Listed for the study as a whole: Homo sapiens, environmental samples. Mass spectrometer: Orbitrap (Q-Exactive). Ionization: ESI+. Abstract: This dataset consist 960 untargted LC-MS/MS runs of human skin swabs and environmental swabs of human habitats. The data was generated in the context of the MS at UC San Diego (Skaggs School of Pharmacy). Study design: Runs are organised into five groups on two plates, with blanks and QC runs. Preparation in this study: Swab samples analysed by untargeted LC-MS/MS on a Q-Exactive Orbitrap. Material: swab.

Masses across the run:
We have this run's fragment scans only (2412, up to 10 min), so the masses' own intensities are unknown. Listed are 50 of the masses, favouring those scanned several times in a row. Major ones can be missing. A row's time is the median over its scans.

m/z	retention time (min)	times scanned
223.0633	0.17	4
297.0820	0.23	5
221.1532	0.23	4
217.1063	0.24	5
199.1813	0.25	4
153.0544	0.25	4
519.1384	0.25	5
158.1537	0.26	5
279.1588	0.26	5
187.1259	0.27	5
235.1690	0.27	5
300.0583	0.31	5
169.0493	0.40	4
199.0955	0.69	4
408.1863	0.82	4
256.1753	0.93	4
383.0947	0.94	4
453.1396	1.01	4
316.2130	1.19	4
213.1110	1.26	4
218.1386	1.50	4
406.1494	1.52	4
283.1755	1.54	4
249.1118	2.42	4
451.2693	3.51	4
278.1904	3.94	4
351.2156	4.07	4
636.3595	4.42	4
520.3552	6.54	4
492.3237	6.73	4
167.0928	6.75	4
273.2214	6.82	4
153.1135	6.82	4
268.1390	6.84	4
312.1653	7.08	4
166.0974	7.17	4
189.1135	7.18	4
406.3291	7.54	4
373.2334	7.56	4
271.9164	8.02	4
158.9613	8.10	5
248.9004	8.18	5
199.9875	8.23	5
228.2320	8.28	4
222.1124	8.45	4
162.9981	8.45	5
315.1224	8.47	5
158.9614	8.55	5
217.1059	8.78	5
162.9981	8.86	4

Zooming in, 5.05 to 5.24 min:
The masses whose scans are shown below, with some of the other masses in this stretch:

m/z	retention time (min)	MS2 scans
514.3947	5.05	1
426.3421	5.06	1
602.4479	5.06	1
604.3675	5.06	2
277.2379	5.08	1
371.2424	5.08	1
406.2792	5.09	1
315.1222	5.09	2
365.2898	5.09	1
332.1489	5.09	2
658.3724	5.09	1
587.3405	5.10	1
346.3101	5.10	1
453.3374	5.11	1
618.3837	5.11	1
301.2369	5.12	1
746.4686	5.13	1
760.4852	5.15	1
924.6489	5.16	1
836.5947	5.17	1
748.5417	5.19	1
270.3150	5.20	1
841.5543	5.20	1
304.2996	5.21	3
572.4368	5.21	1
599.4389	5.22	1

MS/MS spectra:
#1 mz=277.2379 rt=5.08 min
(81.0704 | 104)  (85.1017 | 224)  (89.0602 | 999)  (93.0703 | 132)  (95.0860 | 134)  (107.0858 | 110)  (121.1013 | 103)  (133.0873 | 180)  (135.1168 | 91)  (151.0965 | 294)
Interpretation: [M+H]+ of C15H32O4; best candidate, uncertain: 2-[2-(2-nonoxyethoxy)ethoxy]ethanol, CCCCCCCCCOCCOCCOCCO. Confidence 0.63.
Possible structures for C15H32O4 [M+H]+ (probability):
  2-[2-(2-nonoxyethoxy)ethoxy]ethanol, CCCCCCCCCOCCOCCOCCO, p=0.63
  something else, p=0.37
Fragment ions:
  81.0704: C6H9+
  85.1017: C6H13+ loss of C9H20O4
  93.0703: C7H9+
  95.0860: C7H11+
  107.0858: C8H11+
  121.1013: C9H13+
  135.1168: C10H15+
  151.0965: C6H15O4+ loss of C9H18

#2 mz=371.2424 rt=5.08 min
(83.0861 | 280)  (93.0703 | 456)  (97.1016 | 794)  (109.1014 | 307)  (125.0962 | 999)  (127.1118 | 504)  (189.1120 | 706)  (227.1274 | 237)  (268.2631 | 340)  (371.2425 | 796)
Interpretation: Ion C20H35O6+, likely [M+H]+ of C20H34O6; structure open. Confidence 0.82.
Fragment ions:
  83.0861: C6H11+
  93.0703: C7H9+
  97.1016: C7H13+
  109.1014: C8H13+
  127.1118: C8H15O+
  189.1120: C9H17O4+ loss of C11H18O2
  227.1274: C12H19O4+ loss of C8H16O2
  371.2425: precursor

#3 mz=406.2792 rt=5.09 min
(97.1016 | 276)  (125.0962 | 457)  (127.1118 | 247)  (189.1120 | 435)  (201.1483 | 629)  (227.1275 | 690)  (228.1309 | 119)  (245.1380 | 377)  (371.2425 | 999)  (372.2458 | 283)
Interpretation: Best ion formula, uncertain: C20H40NO7+.
Fragment ions:
  97.1016: C7H13+
  127.1118: C8H15O+
  189.1120: C9H17O4+
  201.1483: C11H21O3+
  245.1380: C12H21O5+ loss of C8H19NO2
  371.2425: C20H35O6+ loss of H2O + NH3

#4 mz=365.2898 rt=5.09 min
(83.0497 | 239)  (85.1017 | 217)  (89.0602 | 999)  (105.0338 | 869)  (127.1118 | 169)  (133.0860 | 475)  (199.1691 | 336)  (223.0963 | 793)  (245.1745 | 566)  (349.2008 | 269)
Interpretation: Ion C19H41O6+, likely [M+H]+ of C19H40O6; structure open. Confidence 0.77. Likely class: Organooxygen compounds.
Possible structures for C19H40O6 [M+H]+ (probability):
  3,6,9,12,15-Pentaoxatetracosan-1-ol, CCCCCCCCCOCCOCCOCCOCCOCCO, p=0.11
  something else, p=0.89
Fragment ions:
  83.0497: C5H7O+
  85.1017: C6H13+
  89.0602: C4H9O2+
  105.0338: C7H5O+
  127.1118: C8H15O+
  133.0860: C6H13O3+
  199.1691: C12H23O2+

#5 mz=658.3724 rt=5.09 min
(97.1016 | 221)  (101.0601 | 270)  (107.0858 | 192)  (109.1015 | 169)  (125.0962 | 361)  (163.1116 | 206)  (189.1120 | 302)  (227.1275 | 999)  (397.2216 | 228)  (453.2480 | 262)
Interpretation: Fragments with one fitting formula: 163.1116 C11H15O+, 109.1015 C8H13+, 107.0858 C8H11+, 101.0601 C5H9O2+, 97.1016 C7H13+.

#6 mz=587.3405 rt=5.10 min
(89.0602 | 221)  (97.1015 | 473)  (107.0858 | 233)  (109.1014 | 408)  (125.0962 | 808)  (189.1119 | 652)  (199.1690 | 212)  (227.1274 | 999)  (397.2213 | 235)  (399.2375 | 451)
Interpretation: Best ion formula, uncertain: C30H51O11+.
Fragment ions:
  89.0602: C4H9O2+
  97.1015: C7H13+
  107.0858: C8H11+
  109.1014: C8H13+
  189.1119: C9H17O4+
  199.1690: C12H23O2+
  227.1274: C12H19O4+
  397.2213: C21H33O7+ loss of C9H18O4
  399.2375: C21H35O7+ loss of C9H16O4

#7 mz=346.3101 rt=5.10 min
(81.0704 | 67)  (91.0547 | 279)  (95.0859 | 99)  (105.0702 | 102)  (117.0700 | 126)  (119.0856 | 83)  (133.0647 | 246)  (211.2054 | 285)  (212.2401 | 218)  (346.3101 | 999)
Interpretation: Best ion formula, uncertain: C23H40NO+. Confidence 0.89.
Possible structures for C23H40NO [M]+ (probability):
  CCCCCCCCCCCC(=O)CC[N+](C)(C)Cc1ccccc1 (in silico), p=0.13
  something else, p=0.87
Fragment ions:
  81.0704: C6H9+
  91.0547: C7H7+
  95.0859: C7H11+
  105.0702: C8H9+
  117.0700: C9H9+
  119.0856: C9H11+
  133.0647: C9H9O+
  211.2054: C14H27O+ loss of C9H13N
  346.3101: precursor

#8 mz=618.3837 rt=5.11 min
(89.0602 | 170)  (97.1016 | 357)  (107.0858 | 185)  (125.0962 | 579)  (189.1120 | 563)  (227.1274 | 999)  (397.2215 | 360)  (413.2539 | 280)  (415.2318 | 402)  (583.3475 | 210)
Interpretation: Best ion formula, uncertain: C31H56NO11+.
Fragment ions:
  89.0602: C4H9O2+
  97.1016: C7H13+
  107.0858: C8H11+
  189.1120: C9H17O4+
  227.1274: C12H19O4+
  397.2215: C21H33O7+
  413.2539: C22H37O7+
  415.2318: C21H35O8+
  583.3475: C31H51O10+ loss of H2O + NH3

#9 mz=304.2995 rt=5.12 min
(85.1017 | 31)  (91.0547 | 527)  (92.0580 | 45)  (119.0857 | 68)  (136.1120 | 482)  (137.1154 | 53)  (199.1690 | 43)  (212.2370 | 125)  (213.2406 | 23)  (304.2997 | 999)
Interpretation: Ion C21H38N+, likely [M]+ of C21H38N; structure open. Confidence 0.88. Likely class: Benzene and substituted derivatives.
Fragment ions:
  85.1017: C6H13+
  91.0547: C7H7+
  119.0857: C9H11+ loss of C12H27N
  136.1120: C9H14N+ loss of C12H24
  212.2370: C14H30N+ loss of C7H8
  304.2997: precursor

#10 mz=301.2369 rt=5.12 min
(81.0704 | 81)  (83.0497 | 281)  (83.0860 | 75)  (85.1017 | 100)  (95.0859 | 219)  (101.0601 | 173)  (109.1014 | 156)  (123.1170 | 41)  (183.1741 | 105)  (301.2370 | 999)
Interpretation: Ion C17H33O4+, likely [M+H]+ of C17H32O4; structure open. Confidence 0.83.
Fragment ions:
  81.0704: C6H9+
  83.0497: C5H7O+
  83.0860: C6H11+
  85.1017: C6H13+
  95.0859: C7H11+
  101.0601: C5H9O2+
  109.1014: C8H13+ loss of C9H20O4
  123.1170: C9H15+ loss of C8H18O4
  183.1741: C12H23O+ loss of C5H10O3
  301.2370: precursor

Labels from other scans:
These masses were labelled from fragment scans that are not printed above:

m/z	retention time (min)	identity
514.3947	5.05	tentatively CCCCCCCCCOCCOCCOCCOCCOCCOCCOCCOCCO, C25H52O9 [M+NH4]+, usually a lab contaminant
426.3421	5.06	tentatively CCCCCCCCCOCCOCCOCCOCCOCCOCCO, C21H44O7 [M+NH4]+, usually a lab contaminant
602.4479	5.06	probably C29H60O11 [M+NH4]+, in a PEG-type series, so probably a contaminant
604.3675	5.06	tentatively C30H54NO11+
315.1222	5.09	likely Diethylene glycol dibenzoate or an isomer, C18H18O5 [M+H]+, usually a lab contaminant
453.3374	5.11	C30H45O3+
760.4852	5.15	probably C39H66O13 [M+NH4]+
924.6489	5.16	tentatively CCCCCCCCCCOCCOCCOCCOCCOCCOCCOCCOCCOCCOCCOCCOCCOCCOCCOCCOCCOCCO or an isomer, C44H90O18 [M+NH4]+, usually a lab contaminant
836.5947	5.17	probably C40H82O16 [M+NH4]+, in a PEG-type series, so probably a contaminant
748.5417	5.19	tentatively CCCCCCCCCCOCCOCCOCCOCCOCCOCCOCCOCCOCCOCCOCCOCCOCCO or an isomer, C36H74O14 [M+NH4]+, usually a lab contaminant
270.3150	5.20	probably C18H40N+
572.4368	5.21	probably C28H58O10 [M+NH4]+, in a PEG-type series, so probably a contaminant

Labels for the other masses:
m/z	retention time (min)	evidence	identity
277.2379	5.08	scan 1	tentatively 2-[2-(2-nonoxyethoxy)ethoxy]ethanol, C15H32O4 [M+H]+, usually a lab contaminant
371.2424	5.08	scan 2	probably C20H34O6 [M+H]+
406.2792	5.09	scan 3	tentatively C20H40NO7+
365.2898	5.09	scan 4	probably C19H40O6 [M+H]+
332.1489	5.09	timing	probably [M+NH4]+ of the molecule that gives 315.1222 (likely Diethylene glycol dibenzoate or an isomer), usually a lab contaminant
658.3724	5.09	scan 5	not assigned
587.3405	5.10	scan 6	tentatively C30H51O11+
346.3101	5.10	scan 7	tentatively C23H40NO+
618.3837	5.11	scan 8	tentatively C31H56NO11+
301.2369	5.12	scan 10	probably C17H32O4 [M+H]+
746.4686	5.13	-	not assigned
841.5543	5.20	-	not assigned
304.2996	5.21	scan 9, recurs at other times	probably C21H38N [M]+ (perhaps background, or a peak's tail)
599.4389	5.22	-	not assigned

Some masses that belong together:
- At 5.09 min, 2 masses probably come from one molecule, likely Diethylene glycol dibenzoate or an isomer (C18H18O5), usually a lab contaminant: 315.1222 [M+H]+ and 332.1489 [M+NH4]+.